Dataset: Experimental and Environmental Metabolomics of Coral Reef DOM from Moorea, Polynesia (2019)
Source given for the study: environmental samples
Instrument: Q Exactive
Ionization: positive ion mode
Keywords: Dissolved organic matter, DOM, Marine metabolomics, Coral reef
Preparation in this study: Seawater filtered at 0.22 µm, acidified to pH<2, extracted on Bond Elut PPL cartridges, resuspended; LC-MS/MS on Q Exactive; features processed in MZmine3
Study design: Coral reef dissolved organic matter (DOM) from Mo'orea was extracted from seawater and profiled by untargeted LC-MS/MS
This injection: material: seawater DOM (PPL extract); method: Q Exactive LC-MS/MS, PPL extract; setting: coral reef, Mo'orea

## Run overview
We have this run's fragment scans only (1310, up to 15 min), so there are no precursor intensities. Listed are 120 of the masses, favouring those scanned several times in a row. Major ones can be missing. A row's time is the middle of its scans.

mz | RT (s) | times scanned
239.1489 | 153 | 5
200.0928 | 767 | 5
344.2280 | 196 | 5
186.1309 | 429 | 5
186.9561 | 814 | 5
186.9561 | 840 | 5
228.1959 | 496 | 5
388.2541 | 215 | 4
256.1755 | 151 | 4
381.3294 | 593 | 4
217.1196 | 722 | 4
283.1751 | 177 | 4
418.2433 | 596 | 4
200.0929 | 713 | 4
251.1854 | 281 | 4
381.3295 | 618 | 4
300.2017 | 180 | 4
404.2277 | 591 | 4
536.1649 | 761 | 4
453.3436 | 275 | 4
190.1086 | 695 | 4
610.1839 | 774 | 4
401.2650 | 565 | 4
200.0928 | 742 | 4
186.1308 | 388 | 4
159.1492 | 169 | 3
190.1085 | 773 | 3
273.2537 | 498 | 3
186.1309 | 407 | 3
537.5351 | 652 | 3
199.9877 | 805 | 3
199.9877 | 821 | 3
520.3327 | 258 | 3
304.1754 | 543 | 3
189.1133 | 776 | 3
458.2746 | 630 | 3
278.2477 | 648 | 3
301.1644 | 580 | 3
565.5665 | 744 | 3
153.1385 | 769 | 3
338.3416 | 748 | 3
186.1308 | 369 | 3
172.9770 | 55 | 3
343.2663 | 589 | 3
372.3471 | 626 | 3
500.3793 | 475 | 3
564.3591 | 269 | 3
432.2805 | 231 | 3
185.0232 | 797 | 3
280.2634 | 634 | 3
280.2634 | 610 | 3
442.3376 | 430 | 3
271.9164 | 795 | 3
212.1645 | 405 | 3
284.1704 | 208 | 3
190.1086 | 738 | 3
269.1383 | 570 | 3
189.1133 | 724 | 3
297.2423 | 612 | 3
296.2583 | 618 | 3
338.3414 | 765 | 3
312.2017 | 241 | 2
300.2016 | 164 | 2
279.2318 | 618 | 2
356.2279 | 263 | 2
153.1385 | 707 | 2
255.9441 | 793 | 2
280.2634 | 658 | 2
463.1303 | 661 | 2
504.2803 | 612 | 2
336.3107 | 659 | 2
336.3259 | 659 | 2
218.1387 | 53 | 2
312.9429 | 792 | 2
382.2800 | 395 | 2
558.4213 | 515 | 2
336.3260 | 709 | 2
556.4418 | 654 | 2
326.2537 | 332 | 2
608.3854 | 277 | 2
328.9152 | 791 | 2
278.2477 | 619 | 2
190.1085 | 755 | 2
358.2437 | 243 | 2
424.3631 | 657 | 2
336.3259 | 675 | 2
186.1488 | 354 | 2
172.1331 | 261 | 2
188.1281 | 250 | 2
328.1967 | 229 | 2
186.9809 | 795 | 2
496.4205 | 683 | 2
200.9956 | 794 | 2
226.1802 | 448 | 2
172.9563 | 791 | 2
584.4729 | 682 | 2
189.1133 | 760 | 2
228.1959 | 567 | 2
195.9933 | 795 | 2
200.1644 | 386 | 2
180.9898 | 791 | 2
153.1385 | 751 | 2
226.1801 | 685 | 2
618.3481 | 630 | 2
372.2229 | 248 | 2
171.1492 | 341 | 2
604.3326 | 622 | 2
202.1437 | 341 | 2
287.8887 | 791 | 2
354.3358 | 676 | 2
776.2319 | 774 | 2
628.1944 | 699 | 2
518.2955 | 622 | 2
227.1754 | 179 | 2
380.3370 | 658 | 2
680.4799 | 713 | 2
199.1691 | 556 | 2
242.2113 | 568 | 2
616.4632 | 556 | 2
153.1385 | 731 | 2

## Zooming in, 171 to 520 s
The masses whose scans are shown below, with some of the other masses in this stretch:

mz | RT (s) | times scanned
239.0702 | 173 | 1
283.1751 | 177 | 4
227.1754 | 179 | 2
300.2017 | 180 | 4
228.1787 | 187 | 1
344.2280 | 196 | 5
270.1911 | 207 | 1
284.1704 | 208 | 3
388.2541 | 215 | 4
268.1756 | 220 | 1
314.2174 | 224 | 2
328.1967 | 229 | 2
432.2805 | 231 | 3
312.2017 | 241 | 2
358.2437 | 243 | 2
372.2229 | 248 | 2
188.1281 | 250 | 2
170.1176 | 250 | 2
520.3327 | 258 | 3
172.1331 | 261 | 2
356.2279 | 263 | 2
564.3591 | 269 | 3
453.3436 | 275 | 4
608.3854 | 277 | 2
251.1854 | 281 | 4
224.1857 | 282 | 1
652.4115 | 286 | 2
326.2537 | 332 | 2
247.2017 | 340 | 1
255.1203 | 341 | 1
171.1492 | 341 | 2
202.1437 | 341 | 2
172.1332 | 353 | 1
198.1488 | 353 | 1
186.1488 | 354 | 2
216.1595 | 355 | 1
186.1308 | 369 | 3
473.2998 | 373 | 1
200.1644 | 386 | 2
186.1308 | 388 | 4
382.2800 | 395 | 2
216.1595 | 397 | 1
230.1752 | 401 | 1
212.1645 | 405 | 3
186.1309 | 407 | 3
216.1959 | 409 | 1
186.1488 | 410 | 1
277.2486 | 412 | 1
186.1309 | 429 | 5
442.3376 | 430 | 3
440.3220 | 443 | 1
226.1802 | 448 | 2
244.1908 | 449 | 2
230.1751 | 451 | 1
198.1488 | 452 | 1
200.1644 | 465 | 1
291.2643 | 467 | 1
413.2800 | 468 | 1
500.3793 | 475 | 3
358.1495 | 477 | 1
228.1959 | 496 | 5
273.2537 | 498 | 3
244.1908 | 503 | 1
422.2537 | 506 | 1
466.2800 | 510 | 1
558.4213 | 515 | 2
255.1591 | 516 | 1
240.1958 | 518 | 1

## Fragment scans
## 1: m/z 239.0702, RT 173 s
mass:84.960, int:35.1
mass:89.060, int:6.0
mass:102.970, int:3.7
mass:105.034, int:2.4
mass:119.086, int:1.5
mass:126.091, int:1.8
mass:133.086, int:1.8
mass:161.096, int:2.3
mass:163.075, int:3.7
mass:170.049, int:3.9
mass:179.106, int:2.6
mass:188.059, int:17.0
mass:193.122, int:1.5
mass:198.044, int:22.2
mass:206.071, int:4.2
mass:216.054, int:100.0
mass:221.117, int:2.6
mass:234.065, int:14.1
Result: Probably not a sample metabolite as such: calcium adduct ion, CaC9H15N2O3+. (p = 0.63)

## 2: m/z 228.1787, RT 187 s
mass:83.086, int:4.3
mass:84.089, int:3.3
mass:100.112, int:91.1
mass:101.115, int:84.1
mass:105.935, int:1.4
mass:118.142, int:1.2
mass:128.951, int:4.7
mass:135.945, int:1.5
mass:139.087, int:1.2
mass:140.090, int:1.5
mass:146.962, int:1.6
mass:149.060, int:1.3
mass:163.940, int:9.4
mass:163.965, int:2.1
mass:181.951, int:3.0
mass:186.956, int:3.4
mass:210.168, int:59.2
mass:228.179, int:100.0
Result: Composition C12H23N2O2+; not identified further. The selected precursor is its M+1 isotope peak.

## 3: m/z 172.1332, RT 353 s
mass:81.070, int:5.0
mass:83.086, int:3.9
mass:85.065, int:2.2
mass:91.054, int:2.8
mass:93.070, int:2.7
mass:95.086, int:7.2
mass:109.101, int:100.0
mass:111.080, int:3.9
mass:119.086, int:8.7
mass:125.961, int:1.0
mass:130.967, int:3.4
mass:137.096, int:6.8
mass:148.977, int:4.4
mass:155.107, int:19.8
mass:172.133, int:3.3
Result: Likely formula C9H14O2 ([M+NH4]+, ion C9H18NO2+). (p = 0.83).
Assigned peaks:
- 81.070 = C6H9+
- 95.086 = C7H11+
- 109.101 = C8H13+
- 119.086 = C9H11+
- 137.096 = C9H13O+
- 155.107 = C9H15O2+
- 172.133 = C9H18NO2+ precursor

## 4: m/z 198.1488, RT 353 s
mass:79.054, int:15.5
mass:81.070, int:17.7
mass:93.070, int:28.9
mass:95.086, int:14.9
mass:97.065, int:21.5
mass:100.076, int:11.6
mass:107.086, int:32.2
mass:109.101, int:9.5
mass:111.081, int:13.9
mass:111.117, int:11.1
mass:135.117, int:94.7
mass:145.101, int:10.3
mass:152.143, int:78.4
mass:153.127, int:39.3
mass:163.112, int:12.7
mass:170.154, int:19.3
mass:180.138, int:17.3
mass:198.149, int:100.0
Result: Composition C11H20NO2+; not identified further. (p = 1.00).
Assigned peaks:
- 79.054 = C6H7+
- 81.070 = C6H9+
- 93.070 = C7H9+
- 95.086 = C7H11+
- 97.065 = C6H9O+
- 100.076 = C5H10NO+
- 107.086 = C8H11+
- 109.101 = C8H13+
- 111.081 = C7H11O+
- 111.117 = C8H15+
- 135.117 = C10H15+
- 145.101 = C11H13+
- 152.143 = C10H18N+
- 153.127 = C10H17O+
- 163.112 = C11H15O+
- 170.154 = C10H20NO+
- 180.138 = C11H18NO+
- 198.149 = C11H20NO2+ precursor

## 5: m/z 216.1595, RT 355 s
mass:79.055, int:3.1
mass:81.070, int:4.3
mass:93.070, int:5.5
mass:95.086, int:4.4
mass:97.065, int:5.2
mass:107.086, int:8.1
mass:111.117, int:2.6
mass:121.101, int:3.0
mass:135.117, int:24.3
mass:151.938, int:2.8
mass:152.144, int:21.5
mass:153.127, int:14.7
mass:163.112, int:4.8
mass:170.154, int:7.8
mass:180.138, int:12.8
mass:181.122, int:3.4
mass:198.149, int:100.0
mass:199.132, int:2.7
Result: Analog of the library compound (CCCC(C)CC(CN)CC(=O)O); mass difference +27.9949, +CO. Likely C11H21NO3, observed as [M+H]+. The formula is firmer than the structure.
Assigned peaks:
- 79.055 = C6H7+
- 81.070 = C6H9+
- 93.070 = C7H9+
- 95.086 = C7H11+
- 97.065 = C6H9O+
- 107.086 = C8H11+
- 111.117 = C8H15+
- 135.117 = C10H15+
- 152.144 = C10H18N+
- 153.127 = C10H17O+
- 163.112 = C11H15O+
- 170.154 = C10H20NO+
- 180.138 = C11H18NO+
- 181.122 = C11H17O2+
- 198.149 = C11H20NO2+
- 199.132 = C11H19O3+

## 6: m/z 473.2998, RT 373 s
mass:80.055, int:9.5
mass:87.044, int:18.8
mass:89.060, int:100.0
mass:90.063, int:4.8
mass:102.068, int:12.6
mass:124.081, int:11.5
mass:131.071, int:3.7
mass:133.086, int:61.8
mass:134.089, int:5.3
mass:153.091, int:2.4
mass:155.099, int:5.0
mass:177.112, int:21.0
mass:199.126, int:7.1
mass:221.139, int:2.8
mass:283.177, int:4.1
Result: Low-mass fragments fit 133.086 C6H13O3+, 89.060 C4H9O2+, 87.044 C4H7O2+. Formula: undetermined. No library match.

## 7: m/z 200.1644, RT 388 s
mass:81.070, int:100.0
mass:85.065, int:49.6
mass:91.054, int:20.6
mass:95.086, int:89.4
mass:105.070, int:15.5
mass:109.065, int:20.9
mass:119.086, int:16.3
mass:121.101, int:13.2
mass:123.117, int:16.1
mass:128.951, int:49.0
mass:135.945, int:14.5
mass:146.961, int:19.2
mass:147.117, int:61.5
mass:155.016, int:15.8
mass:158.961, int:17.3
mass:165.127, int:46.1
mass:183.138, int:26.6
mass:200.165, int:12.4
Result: Composition C11H22NO2+; not identified further. (p = 0.96).
Assigned peaks:
- 81.070 = C6H9+
- 85.065 = C5H9O+
- 91.054 = C7H7+
- 95.086 = C7H11+
- 105.070 = C8H9+
- 109.065 = C7H9O+
- 119.086 = C9H11+
- 121.101 = C9H13+
- 123.117 = C9H15+
- 147.117 = C11H15+
- 165.127 = C11H17O+
- 183.138 = C11H19O2+
- 200.165 = C11H22NO2+ precursor

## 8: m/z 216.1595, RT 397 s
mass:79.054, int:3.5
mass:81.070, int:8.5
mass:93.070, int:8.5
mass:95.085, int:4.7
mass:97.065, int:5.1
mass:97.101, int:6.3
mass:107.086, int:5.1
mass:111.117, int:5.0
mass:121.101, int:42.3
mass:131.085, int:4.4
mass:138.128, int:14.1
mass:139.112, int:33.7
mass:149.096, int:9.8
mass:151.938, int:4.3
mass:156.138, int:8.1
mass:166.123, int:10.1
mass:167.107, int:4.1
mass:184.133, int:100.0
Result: Likely formula C11H21NO3 ([M+H]+, ion C11H22NO3+). (p = 1.00). Likely class: Fatty Acyls.
Assigned peaks:
- 81.070 = C6H9+
- 93.070 = C7H9+
- 95.085 = C7H11+
- 97.065 = C6H9O+
- 97.101 = C7H13+
- 107.086 = C8H11+
- 111.117 = C8H15+
- 121.101 = C9H13+
- 131.085 = C10H11+
- 138.128 = C9H16N+
- 139.112 = C9H15O+
- 149.096 = C10H13O+
- 156.138 = C9H18NO+
- 166.123 = C10H16NO+
- 167.107 = C10H15O2+
- 184.133 = C10H18NO2+

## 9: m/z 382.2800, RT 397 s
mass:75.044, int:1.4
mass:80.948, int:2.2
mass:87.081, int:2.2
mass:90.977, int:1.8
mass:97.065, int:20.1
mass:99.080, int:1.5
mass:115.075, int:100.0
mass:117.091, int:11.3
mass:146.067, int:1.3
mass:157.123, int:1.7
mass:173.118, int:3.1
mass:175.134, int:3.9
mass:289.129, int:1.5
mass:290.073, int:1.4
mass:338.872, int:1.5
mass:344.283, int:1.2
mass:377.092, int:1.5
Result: Likely formula C18H36O7 ([M+NH4]+, ion C18H40NO7+). (p = 0.98). Likely class: Organooxygen compounds.
Candidates for C18H36O7 [M+NH4]+, with the chance of each:
- 7% CC(O)COC(C)COC(C)COC(C)COC(C)COCC1CO1 (in silico)
- 4% CC(O)COC(C)COCC(C)OCC(C)OCC1COC(C)(C)O1
- 3% CC(=O)COCC(C)OCC(C)OCC(C)OCC(C)OCC(C)O (in silico)
- 86% none of these
Assigned peaks:
- 97.065 = C6H9O+
- 115.075 = C6H11O2+
- 117.091 = C6H13O2+

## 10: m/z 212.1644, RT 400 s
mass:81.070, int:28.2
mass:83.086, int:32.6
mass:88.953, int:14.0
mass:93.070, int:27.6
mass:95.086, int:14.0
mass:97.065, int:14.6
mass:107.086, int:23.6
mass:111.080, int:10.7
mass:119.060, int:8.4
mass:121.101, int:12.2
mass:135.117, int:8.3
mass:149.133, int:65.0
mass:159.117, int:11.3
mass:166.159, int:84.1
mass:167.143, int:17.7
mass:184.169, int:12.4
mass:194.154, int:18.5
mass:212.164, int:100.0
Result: Composition C12H22NO2+; not identified further. (p = 1.00).
Assigned peaks:
- 81.070 = C6H9+
- 83.086 = C6H11+
- 93.070 = C7H9+
- 95.086 = C7H11+
- 97.065 = C6H9O+
- 107.086 = C8H11+
- 111.080 = C7H11O+
- 121.101 = C9H13+
- 135.117 = C10H15+
- 149.133 = C11H17+
- 159.117 = C12H15+
- 166.159 = C11H20N+
- 167.143 = C11H19O+
- 184.169 = C11H22NO+
- 194.154 = C12H20NO+
- 212.164 = C12H22NO2+ precursor

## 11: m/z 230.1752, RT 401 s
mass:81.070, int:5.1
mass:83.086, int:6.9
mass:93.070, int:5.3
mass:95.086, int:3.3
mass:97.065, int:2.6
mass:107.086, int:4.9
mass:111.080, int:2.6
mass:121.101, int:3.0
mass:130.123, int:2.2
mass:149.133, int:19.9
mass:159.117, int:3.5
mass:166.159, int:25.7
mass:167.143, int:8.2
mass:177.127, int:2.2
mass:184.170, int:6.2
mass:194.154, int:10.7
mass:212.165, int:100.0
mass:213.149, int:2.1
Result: Likely formula C12H23NO3 ([M+H]+, ion C12H24NO3+). (p = 0.98). Likely class: Fatty Acyls.
Candidates for C12H23NO3 [M+H]+, with the chance of each:
- 21% 12-amino-12-oxododecanoic acid, NC(=O)CCCCCCCCCCC(=O)O (in silico)
- 79% none of these
Assigned peaks:
- 81.070 = C6H9+
- 83.086 = C6H11+
- 93.070 = C7H9+
- 107.086 = C8H11+
- 149.133 = C11H17+
- 166.159 = C11H20N+
- 167.143 = C11H19O+
- 184.170 = C11H22NO+
- 194.154 = C12H20NO+
- 212.165 = C12H22NO2+

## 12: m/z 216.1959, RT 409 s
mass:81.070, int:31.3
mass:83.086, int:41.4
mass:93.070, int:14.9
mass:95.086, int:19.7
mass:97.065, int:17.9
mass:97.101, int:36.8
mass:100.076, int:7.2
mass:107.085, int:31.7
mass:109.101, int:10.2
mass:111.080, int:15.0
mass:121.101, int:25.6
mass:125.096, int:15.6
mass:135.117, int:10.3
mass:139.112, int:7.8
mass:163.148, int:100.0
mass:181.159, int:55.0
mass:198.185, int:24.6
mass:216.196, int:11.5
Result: Composition C12H26NO2+; not identified further. (p = 1.00).
Assigned peaks:
- 81.070 = C6H9+
- 83.086 = C6H11+
- 93.070 = C7H9+
- 95.086 = C7H11+
- 97.065 = C6H9O+
- 97.101 = C7H13+
- 100.076 = C5H10NO+
- 107.085 = C8H11+
- 109.101 = C8H13+
- 111.080 = C7H11O+
- 121.101 = C9H13+
- 135.117 = C10H15+
- 139.112 = C9H15O+
- 163.148 = C12H19+
- 181.159 = C12H21O+
- 198.185 = C12H24NO+
- 216.196 = C12H26NO2+ precursor

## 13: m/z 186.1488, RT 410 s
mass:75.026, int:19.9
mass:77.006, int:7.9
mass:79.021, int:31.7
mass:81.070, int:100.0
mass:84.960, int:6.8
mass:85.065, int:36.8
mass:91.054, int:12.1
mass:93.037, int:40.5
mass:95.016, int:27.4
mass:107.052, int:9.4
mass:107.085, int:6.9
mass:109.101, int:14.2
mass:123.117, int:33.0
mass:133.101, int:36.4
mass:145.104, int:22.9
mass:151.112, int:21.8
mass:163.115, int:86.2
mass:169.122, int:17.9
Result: Likely formula C10H16O2 ([M+NH4]+, ion C10H20NO2+). (p = 0.94).
Assigned peaks:
- 81.070 = C6H9+
- 85.065 = C5H9O+
- 91.054 = C7H7+
- 107.085 = C8H11+
- 109.101 = C8H13+
- 123.117 = C9H15+
- 133.101 = C10H13+
- 151.112 = C10H15O+
- 169.122 = C10H17O2+

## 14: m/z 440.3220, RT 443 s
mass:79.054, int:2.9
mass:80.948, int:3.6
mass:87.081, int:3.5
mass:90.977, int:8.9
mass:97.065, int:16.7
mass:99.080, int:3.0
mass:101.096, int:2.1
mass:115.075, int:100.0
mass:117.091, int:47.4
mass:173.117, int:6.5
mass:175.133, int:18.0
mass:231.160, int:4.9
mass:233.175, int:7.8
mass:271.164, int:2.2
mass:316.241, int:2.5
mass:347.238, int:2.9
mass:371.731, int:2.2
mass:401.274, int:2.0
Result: Likely formula C21H42O8 ([M+NH4]+, ion C21H46NO8+). (p = 0.98). Likely class: Organooxygen compounds.
Candidates for C21H42O8 [M+NH4]+, with the chance of each:
- 13% CC(O)COC(C)COC(C)COC(C)COC(C)COC(C)COCC1CO1 (in silico)
- 87% none of these
Assigned peaks:
- 97.065 = C6H9O+
- 115.075 = C6H11O2+
- 117.091 = C6H13O2+
- 173.117 = C9H17O3+
- 175.133 = C9H19O3+
- 231.160 = C12H23O4+
- 233.175 = C12H25O4+

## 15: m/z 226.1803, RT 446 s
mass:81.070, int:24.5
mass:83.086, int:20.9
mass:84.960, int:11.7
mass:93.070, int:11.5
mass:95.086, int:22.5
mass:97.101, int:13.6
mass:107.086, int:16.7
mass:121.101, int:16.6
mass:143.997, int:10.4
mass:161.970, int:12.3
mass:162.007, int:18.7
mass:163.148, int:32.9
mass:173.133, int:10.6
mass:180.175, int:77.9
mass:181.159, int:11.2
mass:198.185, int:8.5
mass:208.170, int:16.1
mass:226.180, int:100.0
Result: Composition C13H24NO2+; not identified further. (p = 1.00).
Assigned peaks:
- 81.070 = C6H9+
- 83.086 = C6H11+
- 93.070 = C7H9+
- 95.086 = C7H11+
- 97.101 = C7H13+
- 107.086 = C8H11+
- 121.101 = C9H13+
- 163.148 = C12H19+
- 173.133 = C13H17+
- 180.175 = C12H22N+
- 181.159 = C12H21O+
- 198.185 = C12H24NO+
- 208.170 = C13H22NO+
- 226.180 = C13H24NO2+ precursor

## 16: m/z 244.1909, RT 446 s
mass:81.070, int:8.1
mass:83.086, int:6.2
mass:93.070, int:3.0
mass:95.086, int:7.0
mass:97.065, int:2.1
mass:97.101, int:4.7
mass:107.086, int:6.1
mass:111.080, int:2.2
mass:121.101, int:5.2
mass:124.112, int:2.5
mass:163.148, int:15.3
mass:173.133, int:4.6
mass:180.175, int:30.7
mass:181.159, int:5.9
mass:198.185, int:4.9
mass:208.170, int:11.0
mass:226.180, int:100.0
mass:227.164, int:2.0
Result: Likely formula C13H25NO3 ([M+H]+, ion C13H26NO3+). (p = 0.99). Likely class: Fatty Acyls.
Candidates for C13H25NO3 [M+H]+, with the chance of each:
- 21% 13-amino-13-oxotridecanoic acid, NC(=O)CCCCCCCCCCCC(=O)O (in silico)
- 79% none of these
Assigned peaks:
- 81.070 = C6H9+
- 83.086 = C6H11+
- 95.086 = C7H11+
- 97.101 = C7H13+
- 107.086 = C8H11+
- 121.101 = C9H13+
- 163.148 = C12H19+
- 173.133 = C13H17+
- 180.175 = C12H22N+
- 181.159 = C12H21O+
- 198.185 = C12H24NO+
- 208.170 = C13H22NO+
- 226.180 = C13H24NO2+

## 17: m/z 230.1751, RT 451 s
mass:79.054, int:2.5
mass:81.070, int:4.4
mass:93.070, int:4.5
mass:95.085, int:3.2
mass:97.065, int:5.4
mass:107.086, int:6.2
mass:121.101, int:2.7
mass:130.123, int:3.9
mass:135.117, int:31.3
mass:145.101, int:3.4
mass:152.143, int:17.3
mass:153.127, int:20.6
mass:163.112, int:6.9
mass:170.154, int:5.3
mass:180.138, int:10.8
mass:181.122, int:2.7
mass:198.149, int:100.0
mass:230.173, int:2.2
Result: Likely formula C12H23NO3 ([M+H]+, ion C12H24NO3+). (p = 1.00). Likely class: Fatty Acyls.
Assigned peaks:
- 81.070 = C6H9+
- 93.070 = C7H9+
- 97.065 = C6H9O+
- 107.086 = C8H11+
- 135.117 = C10H15+
- 152.143 = C10H18N+
- 153.127 = C10H17O+
- 163.112 = C11H15O+
- 170.154 = C10H20NO+
- 180.138 = C11H18NO+
- 198.149 = C11H20NO2+
- 230.173 = C12H24NO3+ precursor

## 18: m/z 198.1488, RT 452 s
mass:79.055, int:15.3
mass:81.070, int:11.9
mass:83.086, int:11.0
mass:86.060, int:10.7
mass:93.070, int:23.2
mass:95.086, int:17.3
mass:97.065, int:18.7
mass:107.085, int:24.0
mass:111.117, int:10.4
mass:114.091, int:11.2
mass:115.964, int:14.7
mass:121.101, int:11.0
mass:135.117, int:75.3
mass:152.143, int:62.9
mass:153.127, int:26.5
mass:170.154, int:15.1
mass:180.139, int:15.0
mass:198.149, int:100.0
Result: Composition C11H20NO2+; not identified further. (p = 1.00).
Assigned peaks:
- 79.055 = C6H7+
- 81.070 = C6H9+
- 83.086 = C6H11+
- 86.060 = C4H8NO+
- 93.070 = C7H9+
- 95.086 = C7H11+
- 97.065 = C6H9O+
- 107.085 = C8H11+
- 111.117 = C8H15+
- 114.091 = C6H12NO+
- 121.101 = C9H13+
- 135.117 = C10H15+
- 152.143 = C10H18N+
- 153.127 = C10H17O+
- 170.154 = C10H20NO+
- 180.139 = C11H18NO+
- 198.149 = C11H20NO2+ precursor

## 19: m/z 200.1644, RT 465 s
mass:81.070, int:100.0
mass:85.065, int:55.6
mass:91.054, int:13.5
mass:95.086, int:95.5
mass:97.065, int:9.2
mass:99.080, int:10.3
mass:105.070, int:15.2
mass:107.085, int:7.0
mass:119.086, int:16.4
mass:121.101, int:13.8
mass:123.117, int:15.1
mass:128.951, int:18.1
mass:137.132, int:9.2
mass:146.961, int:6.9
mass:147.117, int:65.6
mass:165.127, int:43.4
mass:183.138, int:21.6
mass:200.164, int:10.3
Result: Composition C11H22NO2+; not identified further. (p = 0.96).
Assigned peaks:
- 81.070 = C6H9+
- 85.065 = C5H9O+
- 91.054 = C7H7+
- 95.086 = C7H11+
- 97.065 = C6H9O+
- 99.080 = C6H11O+
- 105.070 = C8H9+
- 107.085 = C8H11+
- 119.086 = C9H11+
- 121.101 = C9H13+
- 123.117 = C9H15+
- 137.132 = C10H17+
- 147.117 = C11H15+
- 165.127 = C11H17O+
- 183.138 = C11H19O2+
- 200.164 = C11H22NO2+ precursor

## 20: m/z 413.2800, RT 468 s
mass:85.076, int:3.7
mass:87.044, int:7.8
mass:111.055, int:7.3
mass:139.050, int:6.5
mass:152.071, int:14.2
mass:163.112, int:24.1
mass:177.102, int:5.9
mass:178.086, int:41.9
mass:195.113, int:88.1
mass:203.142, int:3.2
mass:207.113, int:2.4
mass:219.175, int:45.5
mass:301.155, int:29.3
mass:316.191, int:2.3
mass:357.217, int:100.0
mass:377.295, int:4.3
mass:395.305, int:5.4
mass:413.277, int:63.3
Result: Losses from the precursor: C4H8 to 357.217. Ranked ion formulas (unconfirmed): C25H37N2O3+ 0.64. If right, neutral C25H36N2O3, [M+H]+. Assuming C25H37N2O3+: assigned product ions: 357.217 C21H29N2O3+, 301.155 C17H21N2O3+, 219.175 C15H23O+, 195.113 C10H15N2O2+, 178.086 C10H12NO2+, 177.102 C10H13N2O+, 163.112 C11H15O+, 152.071 C8H10NO2+, 139.050 C6H7N2O2+, 111.055 C5H7N2O+, 87.044 C4H7O2+. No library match.

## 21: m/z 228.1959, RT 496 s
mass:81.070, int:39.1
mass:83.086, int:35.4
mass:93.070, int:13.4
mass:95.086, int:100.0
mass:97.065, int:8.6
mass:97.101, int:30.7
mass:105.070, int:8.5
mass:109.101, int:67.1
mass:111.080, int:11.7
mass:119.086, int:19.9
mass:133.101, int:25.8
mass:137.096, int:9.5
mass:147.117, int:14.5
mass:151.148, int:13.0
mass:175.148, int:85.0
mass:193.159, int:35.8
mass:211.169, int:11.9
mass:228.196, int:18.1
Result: Composition C13H26NO2+; not identified further. (p = 1.00). Likely class: Fatty Acyls.
Assigned peaks:
- 81.070 = C6H9+
- 83.086 = C6H11+
- 93.070 = C7H9+
- 95.086 = C7H11+
- 97.065 = C6H9O+
- 97.101 = C7H13+
- 105.070 = C8H9+
- 109.101 = C8H13+
- 111.080 = C7H11O+
- 119.086 = C9H11+
- 133.101 = C10H13+
- 147.117 = C11H15+
- 151.148 = C11H19+
- 175.148 = C13H19+
- 193.159 = C13H21O+
- 211.169 = C13H23O2+
- 228.196 = C13H26NO2+ precursor

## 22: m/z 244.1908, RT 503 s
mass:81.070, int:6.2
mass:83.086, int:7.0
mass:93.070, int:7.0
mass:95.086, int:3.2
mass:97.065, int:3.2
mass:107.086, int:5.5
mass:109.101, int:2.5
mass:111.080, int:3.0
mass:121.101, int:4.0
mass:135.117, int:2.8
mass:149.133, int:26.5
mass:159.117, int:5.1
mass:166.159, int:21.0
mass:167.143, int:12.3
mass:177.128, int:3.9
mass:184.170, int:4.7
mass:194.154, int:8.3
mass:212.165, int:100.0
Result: Likely formula C13H25NO3 ([M+H]+, ion C13H26NO3+). (p = 1.00). Likely class: Fatty Acyls.
Assigned peaks:
- 81.070 = C6H9+
- 83.086 = C6H11+
- 93.070 = C7H9+
- 107.086 = C8H11+
- 149.133 = C11H17+
- 159.117 = C12H15+
- 166.159 = C11H20N+
- 167.143 = C11H19O+
- 184.170 = C11H22NO+
- 194.154 = C12H20NO+
- 212.165 = C12H22NO2+

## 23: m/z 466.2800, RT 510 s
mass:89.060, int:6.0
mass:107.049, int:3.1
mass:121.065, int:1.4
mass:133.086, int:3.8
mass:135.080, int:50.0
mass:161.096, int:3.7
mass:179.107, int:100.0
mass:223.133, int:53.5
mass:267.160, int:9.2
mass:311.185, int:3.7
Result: Likely formula C25H36O7 ([M+NH4]+, ion C25H40NO7+). (p = 0.99). Likely class: Benzene and substituted derivatives.
Candidates for C25H36O7 [M+NH4]+, with the chance of each:
- 21% CC(C)(c1ccc(OCCOCCO)cc1)c1ccc(OCCOCCOCCO)cc1 (in silico)
- 79% none of these
Assigned peaks:
- 135.080 = C9H11O+
- 179.107 = C11H15O2+
- 223.133 = C13H19O3+
- 267.160 = C15H23O4+

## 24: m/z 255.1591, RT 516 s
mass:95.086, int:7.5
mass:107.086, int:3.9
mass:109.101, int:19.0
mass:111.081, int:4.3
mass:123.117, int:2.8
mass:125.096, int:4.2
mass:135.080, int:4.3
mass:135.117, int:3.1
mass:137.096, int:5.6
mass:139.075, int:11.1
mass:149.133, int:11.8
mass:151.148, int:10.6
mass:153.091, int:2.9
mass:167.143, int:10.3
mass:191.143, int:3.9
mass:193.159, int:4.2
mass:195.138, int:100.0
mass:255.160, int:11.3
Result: Composition C14H23O4+; not identified further. (p = 0.99).
Assigned peaks:
- 95.086 = C7H11+
- 109.101 = C8H13+
- 111.081 = C7H11O+
- 125.096 = C8H13O+
- 135.080 = C9H11O+
- 137.096 = C9H13O+
- 139.075 = C8H11O2+
- 149.133 = C11H17+
- 151.148 = C11H19+
- 167.143 = C11H19O+
- 193.159 = C13H21O+
- 195.138 = C12H19O2+
- 255.160 = C14H23O4+ precursor

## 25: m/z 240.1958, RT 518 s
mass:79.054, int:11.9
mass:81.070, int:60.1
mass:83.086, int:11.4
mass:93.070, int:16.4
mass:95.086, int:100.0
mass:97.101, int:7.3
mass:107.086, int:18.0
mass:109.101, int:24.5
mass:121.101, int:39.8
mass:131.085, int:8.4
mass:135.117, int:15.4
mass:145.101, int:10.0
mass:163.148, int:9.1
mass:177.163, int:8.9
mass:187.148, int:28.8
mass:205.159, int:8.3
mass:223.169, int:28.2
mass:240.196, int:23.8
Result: Composition C14H26NO2+; not identified further. (p = 0.99).
Assigned peaks:
- 79.054 = C6H7+
- 81.070 = C6H9+
- 83.086 = C6H11+
- 93.070 = C7H9+
- 95.086 = C7H11+
- 97.101 = C7H13+
- 107.086 = C8H11+
- 109.101 = C8H13+
- 121.101 = C9H13+
- 131.085 = C10H11+
- 135.117 = C10H15+
- 145.101 = C11H13+
- 163.148 = C12H19+
- 177.163 = C13H21+
- 187.148 = C14H19+
- 205.159 = C14H21O+
- 223.169 = C14H23O2+
- 240.196 = C14H26NO2+ precursor

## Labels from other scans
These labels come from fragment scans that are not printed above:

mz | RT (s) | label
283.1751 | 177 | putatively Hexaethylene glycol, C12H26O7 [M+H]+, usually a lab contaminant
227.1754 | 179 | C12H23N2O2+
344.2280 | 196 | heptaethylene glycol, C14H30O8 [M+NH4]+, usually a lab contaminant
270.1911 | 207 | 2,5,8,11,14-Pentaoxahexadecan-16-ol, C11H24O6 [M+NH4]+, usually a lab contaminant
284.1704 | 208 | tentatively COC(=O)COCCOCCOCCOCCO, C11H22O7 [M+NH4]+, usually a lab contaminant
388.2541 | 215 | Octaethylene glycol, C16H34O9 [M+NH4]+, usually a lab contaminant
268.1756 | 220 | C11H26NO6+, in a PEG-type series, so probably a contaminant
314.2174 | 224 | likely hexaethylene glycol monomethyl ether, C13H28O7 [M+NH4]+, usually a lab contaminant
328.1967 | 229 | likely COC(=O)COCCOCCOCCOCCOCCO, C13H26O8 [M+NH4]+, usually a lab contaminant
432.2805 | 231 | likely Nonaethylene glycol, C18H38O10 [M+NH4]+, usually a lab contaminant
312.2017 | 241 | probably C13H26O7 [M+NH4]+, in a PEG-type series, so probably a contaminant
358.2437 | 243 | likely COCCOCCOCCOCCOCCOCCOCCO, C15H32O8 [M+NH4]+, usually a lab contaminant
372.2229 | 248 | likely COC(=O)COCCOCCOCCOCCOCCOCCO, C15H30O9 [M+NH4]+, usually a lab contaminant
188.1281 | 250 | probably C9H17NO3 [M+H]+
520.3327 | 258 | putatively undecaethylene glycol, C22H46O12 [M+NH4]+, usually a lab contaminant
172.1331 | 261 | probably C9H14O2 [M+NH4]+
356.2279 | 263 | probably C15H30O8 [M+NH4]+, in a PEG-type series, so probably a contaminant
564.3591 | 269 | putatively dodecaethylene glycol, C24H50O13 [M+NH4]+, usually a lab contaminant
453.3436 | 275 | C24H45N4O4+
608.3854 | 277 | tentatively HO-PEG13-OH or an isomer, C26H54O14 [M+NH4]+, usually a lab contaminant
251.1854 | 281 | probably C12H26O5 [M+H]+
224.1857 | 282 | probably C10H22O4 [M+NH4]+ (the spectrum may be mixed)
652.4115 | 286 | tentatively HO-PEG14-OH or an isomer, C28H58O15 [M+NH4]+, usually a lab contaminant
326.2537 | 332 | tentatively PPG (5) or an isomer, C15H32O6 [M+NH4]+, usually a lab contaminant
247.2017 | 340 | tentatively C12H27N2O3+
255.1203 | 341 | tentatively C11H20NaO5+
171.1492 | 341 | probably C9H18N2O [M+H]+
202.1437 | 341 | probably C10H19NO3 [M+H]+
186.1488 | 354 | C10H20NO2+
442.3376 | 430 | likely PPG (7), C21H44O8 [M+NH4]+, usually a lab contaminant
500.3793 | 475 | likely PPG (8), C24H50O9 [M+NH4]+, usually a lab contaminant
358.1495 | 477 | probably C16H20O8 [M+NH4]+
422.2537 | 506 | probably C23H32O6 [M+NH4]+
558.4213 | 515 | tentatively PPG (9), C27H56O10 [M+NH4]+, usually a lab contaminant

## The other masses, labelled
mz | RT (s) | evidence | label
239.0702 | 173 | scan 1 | probably a calcium adduct ion
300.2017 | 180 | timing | probably [M+NH4]+ of the molecule that gives 283.1751 (putatively Hexaethylene glycol), usually a lab contaminant
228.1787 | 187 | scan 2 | perhaps an isotope peak of C12H23N2O2+
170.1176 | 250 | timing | probably [M+H-H2O]+ of the molecule that gives 188.1281 (C9H17NO3)
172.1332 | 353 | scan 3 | probably C9H14O2 [M+NH4]+
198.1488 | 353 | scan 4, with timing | probably [M+H-H2O]+ of the molecule that gives 216.1595 (C11H21NO3)
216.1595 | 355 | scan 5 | probably C11H21NO3 [M+H]+
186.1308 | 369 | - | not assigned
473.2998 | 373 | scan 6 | not assigned
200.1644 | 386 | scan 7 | C11H22NO2+
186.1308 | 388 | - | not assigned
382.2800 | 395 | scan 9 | probably C18H36O7 [M+NH4]+
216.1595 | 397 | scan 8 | probably C11H21NO3 [M+H]+
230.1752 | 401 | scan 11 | probably C12H23NO3 [M+H]+
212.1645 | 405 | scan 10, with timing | probably [M+H-H2O]+ of the molecule that gives 230.1752 (C12H23NO3)
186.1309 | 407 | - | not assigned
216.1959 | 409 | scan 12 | C12H26NO2+
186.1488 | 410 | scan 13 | probably C10H16O2 [M+NH4]+
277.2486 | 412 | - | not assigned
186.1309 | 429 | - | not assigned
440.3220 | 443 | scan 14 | probably C21H42O8 [M+NH4]+
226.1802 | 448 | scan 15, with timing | probably [M+H-H2O]+ of the molecule that gives 244.1908 (C13H25NO3)
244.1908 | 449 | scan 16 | probably C13H25NO3 [M+H]+
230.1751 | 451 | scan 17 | probably C12H23NO3 [M+H]+
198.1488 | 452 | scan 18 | C11H20NO2+
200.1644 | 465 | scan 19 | C11H22NO2+
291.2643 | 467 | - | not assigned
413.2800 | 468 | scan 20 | not assigned
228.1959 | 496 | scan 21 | C13H26NO2+
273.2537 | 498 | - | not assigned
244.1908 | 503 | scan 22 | probably C13H25NO3 [M+H]+
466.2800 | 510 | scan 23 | probably C25H36O7 [M+NH4]+
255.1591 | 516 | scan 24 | C14H23O4+
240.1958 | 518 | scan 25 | C14H26NO2+

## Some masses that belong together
- At 177 s, 2 masses probably come from one molecule, putatively Hexaethylene glycol (C12H26O7), usually a lab contaminant: 283.1751 [M+H]+ and 300.2017 [M+NH4]+.
- At 250 s, 2 masses probably come from one molecule, C9H17NO3: 188.1281 [M+H]+ and 170.1176 [M+H-H2O]+.
- At 355 s, 2 masses probably come from one molecule, C11H21NO3: 216.1595 [M+H]+ and 198.1488 [M+H-H2O]+.
- At 401 s, 2 masses probably come from one molecule, C12H23NO3: 230.1752 [M+H]+ and 212.1645 [M+H-H2O]+.
- At 449 s, 2 masses probably come from one molecule, C13H25NO3: 244.1908 [M+H]+ and 226.1802 [M+H-H2O]+.